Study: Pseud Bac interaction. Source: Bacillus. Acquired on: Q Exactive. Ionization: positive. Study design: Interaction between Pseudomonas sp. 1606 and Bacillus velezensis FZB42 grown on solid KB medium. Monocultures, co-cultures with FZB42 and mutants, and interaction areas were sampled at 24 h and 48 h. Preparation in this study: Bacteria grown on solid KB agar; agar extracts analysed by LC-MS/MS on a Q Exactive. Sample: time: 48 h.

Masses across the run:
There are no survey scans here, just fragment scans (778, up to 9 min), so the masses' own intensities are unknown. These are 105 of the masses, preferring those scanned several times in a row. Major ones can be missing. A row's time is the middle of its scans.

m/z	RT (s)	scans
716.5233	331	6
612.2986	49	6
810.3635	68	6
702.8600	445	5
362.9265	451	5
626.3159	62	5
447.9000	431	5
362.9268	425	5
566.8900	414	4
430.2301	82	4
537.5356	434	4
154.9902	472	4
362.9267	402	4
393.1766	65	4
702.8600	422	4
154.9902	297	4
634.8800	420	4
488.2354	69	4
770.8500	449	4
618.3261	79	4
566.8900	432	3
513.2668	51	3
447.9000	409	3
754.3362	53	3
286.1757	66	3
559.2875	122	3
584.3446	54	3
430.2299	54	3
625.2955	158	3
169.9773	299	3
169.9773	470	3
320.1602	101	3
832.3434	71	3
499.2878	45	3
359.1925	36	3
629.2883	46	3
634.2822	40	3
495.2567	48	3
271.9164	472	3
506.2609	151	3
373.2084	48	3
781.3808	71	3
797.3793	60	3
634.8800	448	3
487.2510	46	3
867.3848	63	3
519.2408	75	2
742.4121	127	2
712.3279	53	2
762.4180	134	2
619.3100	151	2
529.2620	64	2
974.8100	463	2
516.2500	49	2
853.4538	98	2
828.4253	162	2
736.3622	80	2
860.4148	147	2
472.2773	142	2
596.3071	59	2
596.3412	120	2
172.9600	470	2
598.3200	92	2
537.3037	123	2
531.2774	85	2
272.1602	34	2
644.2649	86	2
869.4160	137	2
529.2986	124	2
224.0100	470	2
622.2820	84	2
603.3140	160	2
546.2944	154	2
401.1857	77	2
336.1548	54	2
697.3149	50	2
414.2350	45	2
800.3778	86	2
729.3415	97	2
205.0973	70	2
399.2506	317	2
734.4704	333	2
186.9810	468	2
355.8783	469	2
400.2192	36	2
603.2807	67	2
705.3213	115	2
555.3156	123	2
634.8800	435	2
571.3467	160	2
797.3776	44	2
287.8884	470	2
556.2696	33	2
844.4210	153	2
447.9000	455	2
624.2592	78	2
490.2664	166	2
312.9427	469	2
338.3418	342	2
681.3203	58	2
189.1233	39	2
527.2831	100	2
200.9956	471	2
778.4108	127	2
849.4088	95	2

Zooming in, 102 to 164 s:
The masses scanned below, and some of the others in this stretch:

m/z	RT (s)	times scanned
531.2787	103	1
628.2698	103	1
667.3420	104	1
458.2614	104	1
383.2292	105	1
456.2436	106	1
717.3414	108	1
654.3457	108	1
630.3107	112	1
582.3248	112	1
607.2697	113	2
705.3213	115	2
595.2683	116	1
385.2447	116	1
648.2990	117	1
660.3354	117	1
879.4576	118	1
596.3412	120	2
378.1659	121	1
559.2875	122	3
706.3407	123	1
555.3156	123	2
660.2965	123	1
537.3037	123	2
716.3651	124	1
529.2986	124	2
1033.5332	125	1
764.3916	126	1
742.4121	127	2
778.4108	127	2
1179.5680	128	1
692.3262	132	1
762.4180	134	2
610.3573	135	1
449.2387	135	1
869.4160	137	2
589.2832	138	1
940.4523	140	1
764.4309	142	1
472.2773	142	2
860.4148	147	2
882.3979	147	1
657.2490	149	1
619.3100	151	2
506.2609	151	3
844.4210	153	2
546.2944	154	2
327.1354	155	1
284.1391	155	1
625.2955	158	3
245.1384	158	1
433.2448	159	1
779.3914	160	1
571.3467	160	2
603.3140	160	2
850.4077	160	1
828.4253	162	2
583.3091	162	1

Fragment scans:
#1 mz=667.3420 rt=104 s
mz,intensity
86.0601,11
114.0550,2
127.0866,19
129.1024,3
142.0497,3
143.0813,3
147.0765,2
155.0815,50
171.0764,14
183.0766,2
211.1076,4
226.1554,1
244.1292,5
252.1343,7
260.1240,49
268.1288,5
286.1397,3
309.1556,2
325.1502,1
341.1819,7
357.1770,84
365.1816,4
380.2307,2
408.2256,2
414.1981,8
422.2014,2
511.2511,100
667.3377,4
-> Ion C29H47N8O10+, likely [M+H]+ of C29H46N8O10; structure open. (p = 0.94).
Annotated peaks: m/z 667.3377 C29H47N8O10+ (precursor) | m/z 511.2511 C22H35N6O8+ | m/z 414.1981 C17H28N5O7+ | m/z 268.1288 C12H18N3O4+ | m/z 260.1240 C10H18N3O5+ | m/z 252.1343 C12H18N3O3+ | m/z 244.1292 C10H18N3O4+ | m/z 171.0764 C7H11N2O3+ | m/z 86.0601 C4H8NO+
Possible structures for C29H46N8O10 [M+H]+ (probability): CC(NC(=O)CNC(=O)C1CC(O)CN1C(=O)C1CCCN1C(=O)CNC(=O)C1CCCN1C(=O)C(NC(=O)CN)C(C)C)C(=O)O (in silico): 15% | not listed: 85%

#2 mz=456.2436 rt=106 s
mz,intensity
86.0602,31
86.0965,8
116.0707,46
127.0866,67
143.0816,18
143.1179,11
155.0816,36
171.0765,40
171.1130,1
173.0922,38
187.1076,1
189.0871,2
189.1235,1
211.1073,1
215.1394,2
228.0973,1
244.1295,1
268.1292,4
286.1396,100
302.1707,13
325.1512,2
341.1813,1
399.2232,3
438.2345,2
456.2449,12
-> Ion C20H34N5O7+, likely [M+H]+ of C20H33N5O7; structure open. (p = 0.98).
Annotated peaks: m/z 456.2449 C20H34N5O7+ (precursor) | m/z 302.1707 C13H24N3O5+ | m/z 286.1396 C12H20N3O5+ | m/z 268.1292 C12H18N3O4+ | m/z 173.0922 C7H13N2O3+ | m/z 171.0765 C7H11N2O3+ | m/z 143.1179 C7H15N2O+ | m/z 143.0816 C6H11N2O2+ | m/z 116.0707 C5H10NO2+ | m/z 86.0965 C5H12N+ | m/z 86.0602 C4H8NO+

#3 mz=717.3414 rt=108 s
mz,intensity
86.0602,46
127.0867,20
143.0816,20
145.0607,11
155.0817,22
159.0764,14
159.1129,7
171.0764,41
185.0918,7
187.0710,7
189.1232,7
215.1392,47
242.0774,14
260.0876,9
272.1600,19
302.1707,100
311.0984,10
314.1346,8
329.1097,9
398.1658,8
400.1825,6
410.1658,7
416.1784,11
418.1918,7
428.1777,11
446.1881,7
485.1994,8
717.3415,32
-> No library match. No confident formula. Low-mass fragments fit 171.0764 C7H11N2O3+, 159.1129 C7H15N2O2+, 159.0764 C6H11N2O3+, 145.0607 C5H9N2O3+, 143.0816 C6H11N2O2+, 86.0602 C4H8NO+.

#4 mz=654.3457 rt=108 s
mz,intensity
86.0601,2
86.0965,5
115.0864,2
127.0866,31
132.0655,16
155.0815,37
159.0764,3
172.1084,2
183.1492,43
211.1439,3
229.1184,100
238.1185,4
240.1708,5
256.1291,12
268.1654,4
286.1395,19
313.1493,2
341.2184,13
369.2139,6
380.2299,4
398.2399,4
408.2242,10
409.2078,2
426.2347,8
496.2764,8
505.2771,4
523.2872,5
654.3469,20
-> Ion C29H48N7O10+, likely [M+H]+ of C29H47N7O10; structure open. (p = 0.82).
Annotated peaks: m/z 654.3469 C29H48N7O10+ (precursor) | m/z 523.2872 C24H39N6O7+ | m/z 496.2764 C23H38N5O7+ | m/z 286.1395 C12H20N3O5+ | m/z 268.1654 C13H22N3O3+ | m/z 256.1291 C11H18N3O4+ | m/z 240.1708 C12H22N3O2+ | m/z 229.1184 C10H17N2O4+ | m/z 183.1492 C10H19N2O+ | m/z 132.0655 C5H10NO3+ | m/z 86.0965 C5H12N+

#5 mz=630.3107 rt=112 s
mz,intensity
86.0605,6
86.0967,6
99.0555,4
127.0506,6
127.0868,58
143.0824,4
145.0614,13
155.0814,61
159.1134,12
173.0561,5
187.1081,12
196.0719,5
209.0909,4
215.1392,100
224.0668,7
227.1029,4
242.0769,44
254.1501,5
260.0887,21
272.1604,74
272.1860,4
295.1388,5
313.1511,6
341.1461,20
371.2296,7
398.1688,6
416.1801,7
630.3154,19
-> Ion C26H44N7O11+, likely [M+H]+ of C26H43N7O11; structure open. (p = 0.94).
Annotated peaks: m/z 630.3154 C26H44N7O11+ (precursor) | m/z 371.2296 C17H31N4O5+ | m/z 341.1461 C14H21N4O6+ | m/z 313.1511 C13H21N4O5+ | m/z 295.1388 C12H23O8+ | m/z 272.1604 C12H22N3O4+ | m/z 254.1501 C12H20N3O3+ | m/z 242.0769 C9H12N3O5+ | m/z 227.1029 C10H15N2O4+ | m/z 224.0668 C9H10N3O4+ | m/z 215.1392 C10H19N2O3+ | m/z 196.0719 C8H10N3O3+ | m/z 187.1081 C8H15N2O3+ | m/z 173.0561 C6H9N2O4+ | m/z 159.1134 C7H15N2O2+ | m/z 145.0614 C5H9N2O3+ | m/z 143.0824 C6H11N2O2+ | m/z 127.0506 C5H7N2O2+ | m/z 86.0967 C5H12N+ | m/z 86.0605 C4H8NO+

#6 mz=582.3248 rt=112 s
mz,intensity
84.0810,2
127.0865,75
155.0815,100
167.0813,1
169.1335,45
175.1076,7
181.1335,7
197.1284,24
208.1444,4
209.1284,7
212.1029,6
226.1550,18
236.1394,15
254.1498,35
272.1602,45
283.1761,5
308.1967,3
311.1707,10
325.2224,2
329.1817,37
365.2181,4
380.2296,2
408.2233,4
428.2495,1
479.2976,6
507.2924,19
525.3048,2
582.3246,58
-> Ion C26H44N7O8+, likely [M+H]+ of C26H43N7O8; structure open. (p = 0.90).
Annotated peaks: m/z 582.3246 C26H44N7O8+ (precursor) | m/z 507.2924 C24H39N6O6+ loss of C2H5NO2 | m/z 479.2976 C23H39N6O5+ | m/z 329.1817 C14H25N4O5+ | m/z 272.1602 C12H22N3O4+ | m/z 254.1498 C12H20N3O3+ | m/z 236.1394 C12H18N3O2+ | m/z 226.1550 C11H20N3O2+ | m/z 212.1029 C9H14N3O3+ | m/z 209.1284 C11H17N2O2+ | m/z 197.1284 C10H17N2O2+ | m/z 181.1335 C10H17N2O+ | m/z 175.1076 C7H15N2O3+ | m/z 169.1335 C9H17N2O+
Possible structures for C26H43N7O8 [M+H]+ (probability): CC(C)C(NC(=O)C1CCCN1C(=O)CN)C(=O)NCC(=O)N1CCCC1C(=O)NC(C(=O)NCC(=O)O)C(C)C (in silico): 18% | not listed: 82%

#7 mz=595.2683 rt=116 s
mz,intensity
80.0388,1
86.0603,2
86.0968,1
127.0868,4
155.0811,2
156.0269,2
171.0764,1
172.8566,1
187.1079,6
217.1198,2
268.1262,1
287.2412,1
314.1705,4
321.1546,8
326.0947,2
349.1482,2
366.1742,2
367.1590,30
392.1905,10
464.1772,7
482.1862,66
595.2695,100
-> Ion C24H40N6NaO10+, likely [M+Na]+ of C24H40N6O10; structure open. (p = 0.90). Class: Carboxylic acids and derivatives. Another ion of the same compound would help confirm this.
Annotated peaks: m/z 595.2695 C24H40N6NaO10+ (precursor) | m/z 482.1862 C18H29N5NaO9+ | m/z 392.1905 C16H27N5NaO5+ | m/z 314.1705 C14H24N3O5+ | m/z 187.1079 C8H15N2O3+

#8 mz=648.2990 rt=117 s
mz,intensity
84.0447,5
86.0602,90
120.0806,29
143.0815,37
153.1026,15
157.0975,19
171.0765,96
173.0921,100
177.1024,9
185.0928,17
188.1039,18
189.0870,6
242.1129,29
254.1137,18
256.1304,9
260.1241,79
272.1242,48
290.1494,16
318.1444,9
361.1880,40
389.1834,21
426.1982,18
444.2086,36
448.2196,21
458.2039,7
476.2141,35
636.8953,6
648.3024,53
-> Best ion formula, uncertain: C29H42N7O10+. (p = 0.56).
Annotated peaks: m/z 648.3024 C29H42N7O10+ (precursor) | m/z 476.2141 C22H30N5O7+ | m/z 444.2086 C18H30N5O8+ | m/z 426.1982 C18H28N5O7+ | m/z 361.1880 C18H25N4O4+ | m/z 318.1444 C16H20N3O4+ | m/z 290.1494 C15H20N3O3+ | m/z 272.1242 C11H18N3O5+ | m/z 260.1241 C10H18N3O5+ | m/z 254.1137 C11H16N3O4+ | m/z 242.1129 C10H16N3O4+ | m/z 189.0870 C7H13N2O4+ | m/z 188.1039 C7H14N3O3+ | m/z 185.0928 C8H13N2O3+ | m/z 177.1024 C10H13N2O+ | m/z 173.0921 C7H13N2O3+ | m/z 171.0765 C7H11N2O3+ | m/z 157.0975 C7H13N2O2+ | m/z 153.1026 C8H13N2O+ | m/z 143.0815 C6H11N2O2+ | m/z 120.0806 C8H10N+ | m/z 86.0602 C4H8NO+ | m/z 84.0447 C4H6NO+

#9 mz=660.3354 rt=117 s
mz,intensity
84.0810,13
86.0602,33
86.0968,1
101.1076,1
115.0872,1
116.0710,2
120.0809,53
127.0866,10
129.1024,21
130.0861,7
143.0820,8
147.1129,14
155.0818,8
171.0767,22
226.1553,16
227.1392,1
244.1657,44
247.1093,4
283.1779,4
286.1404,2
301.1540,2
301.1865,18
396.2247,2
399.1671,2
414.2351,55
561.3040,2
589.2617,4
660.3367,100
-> Ion C31H46N7O9+, likely [M+H]+ of C31H45N7O9; structure open. (p = 0.99).
Annotated peaks: m/z 660.3367 C31H46N7O9+ (precursor) | m/z 589.2617 C27H37N6O9+ loss of C4H9N | m/z 414.2351 C18H32N5O6+ | m/z 301.1865 C13H25N4O4+ | m/z 244.1657 C11H22N3O3+ | m/z 226.1553 C11H20N3O2+ | m/z 171.0767 C7H11N2O3+ | m/z 147.1129 C6H15N2O2+ | m/z 143.0820 C6H11N2O2+ | m/z 130.0861 C6H12NO2+ | m/z 129.1024 C6H13N2O+ | m/z 120.0809 C8H10N+ | m/z 86.0602 C4H8NO+ | m/z 84.0810 C5H10N+

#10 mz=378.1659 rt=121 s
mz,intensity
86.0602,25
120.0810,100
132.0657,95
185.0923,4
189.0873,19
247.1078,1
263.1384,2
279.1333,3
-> Ion C18H24N3O6+, likely [M+H]+ of C18H23N3O6; structure open. (p = 0.97). Class: Carboxylic acids and derivatives.
Annotated peaks: m/z 189.0873 C7H13N2O4+ | m/z 185.0923 C8H13N2O3+ | m/z 132.0657 C5H10NO3+ | m/z 120.0810 C8H10N+ | m/z 86.0602 C4H8NO+

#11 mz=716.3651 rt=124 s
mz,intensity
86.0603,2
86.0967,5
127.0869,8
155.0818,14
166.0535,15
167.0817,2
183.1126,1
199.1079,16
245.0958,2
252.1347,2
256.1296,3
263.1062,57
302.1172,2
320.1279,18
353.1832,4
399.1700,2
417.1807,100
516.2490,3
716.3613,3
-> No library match. No confident formula.

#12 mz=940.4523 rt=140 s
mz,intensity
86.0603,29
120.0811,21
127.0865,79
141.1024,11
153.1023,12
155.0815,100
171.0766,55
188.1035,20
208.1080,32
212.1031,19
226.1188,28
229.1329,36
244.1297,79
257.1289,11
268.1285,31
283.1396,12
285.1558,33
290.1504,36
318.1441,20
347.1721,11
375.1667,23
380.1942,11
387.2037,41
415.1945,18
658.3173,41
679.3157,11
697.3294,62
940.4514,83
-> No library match. No confident formula. Low-mass fragments fit 171.0766 C7H11N2O3+, 153.1023 C8H13N2O+, 141.1024 C7H13N2O+, 120.0811 C8H10N+, 86.0603 C4H8NO+.

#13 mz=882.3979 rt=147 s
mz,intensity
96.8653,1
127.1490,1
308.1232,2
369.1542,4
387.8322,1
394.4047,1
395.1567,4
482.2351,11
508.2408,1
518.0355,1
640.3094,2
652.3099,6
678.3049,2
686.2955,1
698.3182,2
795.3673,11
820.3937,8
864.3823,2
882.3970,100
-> Ion C39H57N9NaO13+, likely [M+Na]+ of C39H57N9O13; structure open. Another ion of the same compound would help confirm this. (p = 0.87).
Annotated peaks: m/z 882.3970 C39H57N9NaO13+ (precursor) | m/z 127.1490 C9H19+

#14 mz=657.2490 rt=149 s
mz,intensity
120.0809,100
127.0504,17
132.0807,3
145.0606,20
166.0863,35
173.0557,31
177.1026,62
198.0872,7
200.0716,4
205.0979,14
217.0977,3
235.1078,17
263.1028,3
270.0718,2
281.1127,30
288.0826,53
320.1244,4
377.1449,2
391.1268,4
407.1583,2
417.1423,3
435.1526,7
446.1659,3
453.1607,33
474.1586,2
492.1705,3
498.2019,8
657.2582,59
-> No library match. No confident formula. Low-mass fragments fit 173.0557 C6H9N2O4+, 145.0606 C5H9N2O3+, 127.0504 C5H7N2O2+, 120.0809 C8H10N+.

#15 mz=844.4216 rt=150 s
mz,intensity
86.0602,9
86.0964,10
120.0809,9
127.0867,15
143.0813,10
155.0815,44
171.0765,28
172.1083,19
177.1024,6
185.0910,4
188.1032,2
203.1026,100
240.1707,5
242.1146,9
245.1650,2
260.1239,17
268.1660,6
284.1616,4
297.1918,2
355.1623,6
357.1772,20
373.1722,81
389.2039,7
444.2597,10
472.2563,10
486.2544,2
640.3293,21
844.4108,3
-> Best ion formula, uncertain: C39H58N9O12+. (p = 0.53).
Annotated peaks: m/z 844.4108 C39H58N9O12+ (precursor) | m/z 268.1660 C13H22N3O3+ | m/z 260.1239 C10H18N3O5+ | m/z 240.1707 C12H22N3O2+ | m/z 203.1026 C8H15N2O4+ | m/z 177.1024 C10H13N2O+ | m/z 172.1083 C7H14N3O2+ | m/z 171.0765 C7H11N2O3+ | m/z 143.0813 C6H11N2O2+ | m/z 120.0809 C8H10N+ | m/z 86.0964 C5H12N+ | m/z 86.0602 C4H8NO+

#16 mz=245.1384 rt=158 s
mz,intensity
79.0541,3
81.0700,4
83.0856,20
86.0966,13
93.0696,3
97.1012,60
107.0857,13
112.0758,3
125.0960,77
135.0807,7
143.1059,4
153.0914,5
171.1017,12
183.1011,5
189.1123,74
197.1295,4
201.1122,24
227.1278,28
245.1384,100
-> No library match. No confident formula. Neutral losses: H2O to 227.1278, C6H10O5 to 83.0856. Low-mass fragments fit 171.1017 C9H15O3+, 153.0914 C9H13O2+, 125.0960 C8H13O+, 107.0857 C8H11+, 97.1012 C7H13+, 86.0966 C5H12N+, 83.0856 C6H11+, 81.0700 C6H9+.

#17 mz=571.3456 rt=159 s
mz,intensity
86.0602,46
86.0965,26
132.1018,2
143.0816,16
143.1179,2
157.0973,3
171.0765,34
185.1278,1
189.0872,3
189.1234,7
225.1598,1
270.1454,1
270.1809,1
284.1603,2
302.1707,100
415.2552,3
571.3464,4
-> Ion C26H47N6O8+, likely [M+H]+ of C26H46N6O8; structure open. (p = 0.73).
Annotated peaks: m/z 571.3464 C26H47N6O8+ (precursor) | m/z 302.1707 C13H24N3O5+ | m/z 189.1234 C8H17N2O3+ | m/z 171.0765 C7H11N2O3+ | m/z 143.0816 C6H11N2O2+ | m/z 86.0965 C5H12N+ | m/z 86.0602 C4H8NO+

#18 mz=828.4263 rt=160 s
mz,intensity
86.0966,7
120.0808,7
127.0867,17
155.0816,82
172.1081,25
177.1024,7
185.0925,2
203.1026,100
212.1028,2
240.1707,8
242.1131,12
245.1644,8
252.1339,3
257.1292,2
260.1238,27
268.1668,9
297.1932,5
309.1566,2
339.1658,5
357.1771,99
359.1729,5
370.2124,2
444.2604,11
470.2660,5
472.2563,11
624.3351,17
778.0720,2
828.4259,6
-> Ion C39H58N9O11+, likely [M+H]+ of C39H57N9O11; structure open. (p = 0.86). Class: Polypeptides.
Annotated peaks: m/z 828.4259 C39H58N9O11+ (precursor) | m/z 624.3351 C28H46N7O9+ | m/z 297.1932 C14H25N4O3+ | m/z 260.1238 C10H18N3O5+ | m/z 245.1644 C15H21N2O+ | m/z 242.1131 C10H16N3O4+ | m/z 240.1707 C12H22N3O2+ | m/z 203.1026 C8H15N2O4+ | m/z 177.1024 C10H13N2O+ | m/z 172.1081 C7H14N3O2+ | m/z 120.0808 C8H10N+ | m/z 86.0966 C5H12N+

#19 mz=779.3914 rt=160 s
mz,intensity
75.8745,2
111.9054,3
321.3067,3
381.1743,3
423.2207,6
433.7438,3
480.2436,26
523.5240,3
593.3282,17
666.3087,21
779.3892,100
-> Best ion formula, uncertain: C33H56N8NaO12+. Another ion of the same compound would help confirm this. (p = 0.76)

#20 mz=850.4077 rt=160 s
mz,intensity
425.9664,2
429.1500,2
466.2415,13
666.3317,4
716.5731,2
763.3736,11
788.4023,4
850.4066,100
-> Elutes with scan 18, and the two masses fit one molecule, C39H57N9O11, as [M+H]+ there and [M+Na]+ here. So this ion is probably C39H57N9NaO11+.
Annotated peaks: m/z 850.4066 C39H57N9NaO11+ (precursor) | m/z 763.3736 C36H52N8NaO9+ loss of C3H5NO2

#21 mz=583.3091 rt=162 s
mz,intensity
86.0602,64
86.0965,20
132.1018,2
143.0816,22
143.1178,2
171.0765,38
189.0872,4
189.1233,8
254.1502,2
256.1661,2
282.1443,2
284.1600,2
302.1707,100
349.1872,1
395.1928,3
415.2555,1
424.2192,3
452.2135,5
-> Best ion formula, uncertain: C26H43N6O9+. (p = 0.80).
Annotated peaks: m/z 452.2135 C20H30N5O7+ | m/z 302.1707 C13H24N3O5+ | m/z 189.1233 C8H17N2O3+ | m/z 171.0765 C7H11N2O3+ | m/z 143.0816 C6H11N2O2+ | m/z 86.0965 C5H12N+ | m/z 86.0602 C4H8NO+

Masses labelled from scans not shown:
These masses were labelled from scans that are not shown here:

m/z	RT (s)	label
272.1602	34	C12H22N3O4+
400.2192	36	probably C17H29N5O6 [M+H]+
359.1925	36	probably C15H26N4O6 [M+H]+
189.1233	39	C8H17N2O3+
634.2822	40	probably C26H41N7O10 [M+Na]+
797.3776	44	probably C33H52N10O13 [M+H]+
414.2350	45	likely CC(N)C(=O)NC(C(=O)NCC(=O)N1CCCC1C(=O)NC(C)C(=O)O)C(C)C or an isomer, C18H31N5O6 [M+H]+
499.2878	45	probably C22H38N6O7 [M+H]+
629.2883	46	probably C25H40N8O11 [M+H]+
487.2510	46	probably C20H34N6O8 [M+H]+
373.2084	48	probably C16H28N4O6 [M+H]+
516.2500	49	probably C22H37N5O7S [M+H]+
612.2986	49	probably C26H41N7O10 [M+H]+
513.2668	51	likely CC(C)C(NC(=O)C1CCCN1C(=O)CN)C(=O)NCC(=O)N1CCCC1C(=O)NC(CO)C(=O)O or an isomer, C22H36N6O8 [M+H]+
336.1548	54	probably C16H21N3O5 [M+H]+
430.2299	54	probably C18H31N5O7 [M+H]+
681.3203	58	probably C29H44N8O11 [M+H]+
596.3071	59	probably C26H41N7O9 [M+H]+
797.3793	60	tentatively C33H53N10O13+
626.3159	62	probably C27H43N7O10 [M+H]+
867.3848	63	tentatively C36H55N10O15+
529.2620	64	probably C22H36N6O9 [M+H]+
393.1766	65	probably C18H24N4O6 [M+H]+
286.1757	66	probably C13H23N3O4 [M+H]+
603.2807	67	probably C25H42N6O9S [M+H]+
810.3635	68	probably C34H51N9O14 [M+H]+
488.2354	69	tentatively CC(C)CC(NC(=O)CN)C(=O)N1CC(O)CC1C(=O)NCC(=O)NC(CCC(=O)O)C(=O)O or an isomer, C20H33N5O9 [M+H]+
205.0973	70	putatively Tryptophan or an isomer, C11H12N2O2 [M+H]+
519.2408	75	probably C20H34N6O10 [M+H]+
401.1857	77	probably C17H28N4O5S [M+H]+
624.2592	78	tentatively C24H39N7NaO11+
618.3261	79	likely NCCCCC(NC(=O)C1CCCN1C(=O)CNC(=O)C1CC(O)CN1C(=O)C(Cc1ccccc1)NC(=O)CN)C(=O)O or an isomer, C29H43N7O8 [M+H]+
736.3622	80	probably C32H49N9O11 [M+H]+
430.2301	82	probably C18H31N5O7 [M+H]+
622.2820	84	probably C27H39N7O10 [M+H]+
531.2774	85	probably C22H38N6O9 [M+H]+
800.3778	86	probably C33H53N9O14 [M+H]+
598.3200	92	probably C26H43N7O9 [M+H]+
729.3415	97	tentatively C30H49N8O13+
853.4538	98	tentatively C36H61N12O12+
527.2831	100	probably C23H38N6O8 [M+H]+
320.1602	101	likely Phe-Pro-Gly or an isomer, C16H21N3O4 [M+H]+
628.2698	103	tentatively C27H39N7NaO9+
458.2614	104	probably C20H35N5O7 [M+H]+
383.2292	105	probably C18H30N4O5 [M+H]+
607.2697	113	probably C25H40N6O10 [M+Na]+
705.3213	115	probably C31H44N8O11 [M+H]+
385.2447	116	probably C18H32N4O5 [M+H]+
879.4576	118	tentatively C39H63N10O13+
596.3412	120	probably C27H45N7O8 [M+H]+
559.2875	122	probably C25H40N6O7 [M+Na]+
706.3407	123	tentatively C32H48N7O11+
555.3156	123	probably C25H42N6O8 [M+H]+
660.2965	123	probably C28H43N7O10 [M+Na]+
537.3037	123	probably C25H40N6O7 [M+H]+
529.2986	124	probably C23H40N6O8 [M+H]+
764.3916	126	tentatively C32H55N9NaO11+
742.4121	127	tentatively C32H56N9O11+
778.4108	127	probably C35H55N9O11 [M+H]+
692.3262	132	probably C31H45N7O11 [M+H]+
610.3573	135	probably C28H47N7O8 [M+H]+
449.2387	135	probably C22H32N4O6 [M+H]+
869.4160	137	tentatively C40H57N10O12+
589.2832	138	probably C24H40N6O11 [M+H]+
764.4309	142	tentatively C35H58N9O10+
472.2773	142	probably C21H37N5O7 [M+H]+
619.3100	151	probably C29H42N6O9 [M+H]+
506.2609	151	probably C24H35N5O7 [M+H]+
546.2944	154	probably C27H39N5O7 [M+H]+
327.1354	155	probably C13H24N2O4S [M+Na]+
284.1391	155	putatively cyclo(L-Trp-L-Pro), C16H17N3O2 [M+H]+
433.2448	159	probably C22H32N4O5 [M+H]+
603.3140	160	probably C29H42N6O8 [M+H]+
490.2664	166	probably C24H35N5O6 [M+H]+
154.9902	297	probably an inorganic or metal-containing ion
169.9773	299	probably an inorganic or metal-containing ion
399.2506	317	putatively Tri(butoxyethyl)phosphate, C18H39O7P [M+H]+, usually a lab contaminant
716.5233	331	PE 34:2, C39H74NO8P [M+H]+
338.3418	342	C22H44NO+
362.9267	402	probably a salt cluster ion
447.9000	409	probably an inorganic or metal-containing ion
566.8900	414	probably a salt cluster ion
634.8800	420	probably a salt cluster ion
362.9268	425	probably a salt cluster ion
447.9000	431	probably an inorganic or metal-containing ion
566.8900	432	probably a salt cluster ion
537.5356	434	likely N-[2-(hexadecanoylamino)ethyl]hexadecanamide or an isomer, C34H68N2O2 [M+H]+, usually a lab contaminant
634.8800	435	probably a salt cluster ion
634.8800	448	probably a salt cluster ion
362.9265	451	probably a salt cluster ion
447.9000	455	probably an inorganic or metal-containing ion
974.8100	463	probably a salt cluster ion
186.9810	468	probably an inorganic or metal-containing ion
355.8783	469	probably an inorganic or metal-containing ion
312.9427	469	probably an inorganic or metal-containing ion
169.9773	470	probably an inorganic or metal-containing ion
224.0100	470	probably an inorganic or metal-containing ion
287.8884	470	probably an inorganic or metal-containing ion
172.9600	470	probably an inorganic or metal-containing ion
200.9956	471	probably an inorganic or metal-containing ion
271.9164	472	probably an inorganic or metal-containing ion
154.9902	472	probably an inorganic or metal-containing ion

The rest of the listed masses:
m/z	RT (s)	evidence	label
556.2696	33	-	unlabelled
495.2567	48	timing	probably [M+H-H2O]+ of the molecule that gives 513.2668 (C22H36N6O8)
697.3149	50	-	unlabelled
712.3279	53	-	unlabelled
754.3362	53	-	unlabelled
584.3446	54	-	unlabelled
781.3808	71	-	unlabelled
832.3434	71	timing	probably [M+Na]+ of the molecule that gives 810.3635 (C34H51N9O14)
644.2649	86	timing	probably [M+Na]+ of the molecule that gives 622.2820 (C27H39N7O10)
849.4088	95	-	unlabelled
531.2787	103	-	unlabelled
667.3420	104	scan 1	probably C29H46N8O10 [M+H]+
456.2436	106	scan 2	probably C20H33N5O7 [M+H]+
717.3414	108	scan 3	unlabelled
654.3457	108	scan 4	probably C29H47N7O10 [M+H]+
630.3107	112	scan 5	probably C26H43N7O11 [M+H]+
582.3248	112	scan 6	probably C26H43N7O8 [M+H]+
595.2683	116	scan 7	probably C24H40N6O10 [M+Na]+
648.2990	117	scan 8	tentatively C29H42N7O10+
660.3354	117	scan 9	probably C31H45N7O9 [M+H]+
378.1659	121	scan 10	probably C18H23N3O6 [M+H]+
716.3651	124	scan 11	unlabelled
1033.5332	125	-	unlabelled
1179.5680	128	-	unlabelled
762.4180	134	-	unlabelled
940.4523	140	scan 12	unlabelled
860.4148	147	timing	probably [M+H]+ of the molecule that gives 882.3979 (C39H57N9O13)
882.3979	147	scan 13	probably C39H57N9O13 [M+Na]+
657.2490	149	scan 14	unlabelled
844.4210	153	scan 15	tentatively C39H58N9O12+
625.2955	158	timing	probably [M+Na]+ of the molecule that gives 603.3140 (C29H42N6O8)
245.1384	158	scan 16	unlabelled
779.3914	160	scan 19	tentatively C33H56N8NaO12+
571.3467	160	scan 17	probably C26H46N6O8 [M+H]+
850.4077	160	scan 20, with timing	probably [M+Na]+ of the molecule that gives 828.4253 (C39H57N9O11)
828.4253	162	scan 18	probably C39H57N9O11 [M+H]+
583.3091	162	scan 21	tentatively C26H43N6O9+
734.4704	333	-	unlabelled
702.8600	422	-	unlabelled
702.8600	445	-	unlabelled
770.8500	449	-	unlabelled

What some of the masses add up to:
- At 51 s, 2 masses probably come from one molecule, likely CC(C)C(NC(=O)C1CCCN1C(=O)CN)C(=O)NCC(=O)N1CCCC1C(=O)NC(CO)C(=O)O or an isomer (C22H36N6O8): 513.2668 [M+H]+ and 495.2567 [M+H-H2O]+.
- At 68 s, 2 masses probably come from one molecule, C34H51N9O14: 810.3635 [M+H]+ and 832.3434 [M+Na]+.
- At 84 s, 2 masses probably come from one molecule, C27H39N7O10: 622.2820 [M+H]+ and 644.2649 [M+Na]+.
- At 147 s, 2 masses probably come from one molecule, C39H57N9O13: 882.3979 [M+Na]+ and 860.4148 [M+H]+.
- At 160 s, 2 masses probably come from one molecule, C29H42N6O8: 603.3140 [M+H]+ and 625.2955 [M+Na]+.
- At 162 s, 2 masses probably come from one molecule, C39H57N9O11: 828.4253 [M+H]+ and 850.4077 [M+Na]+.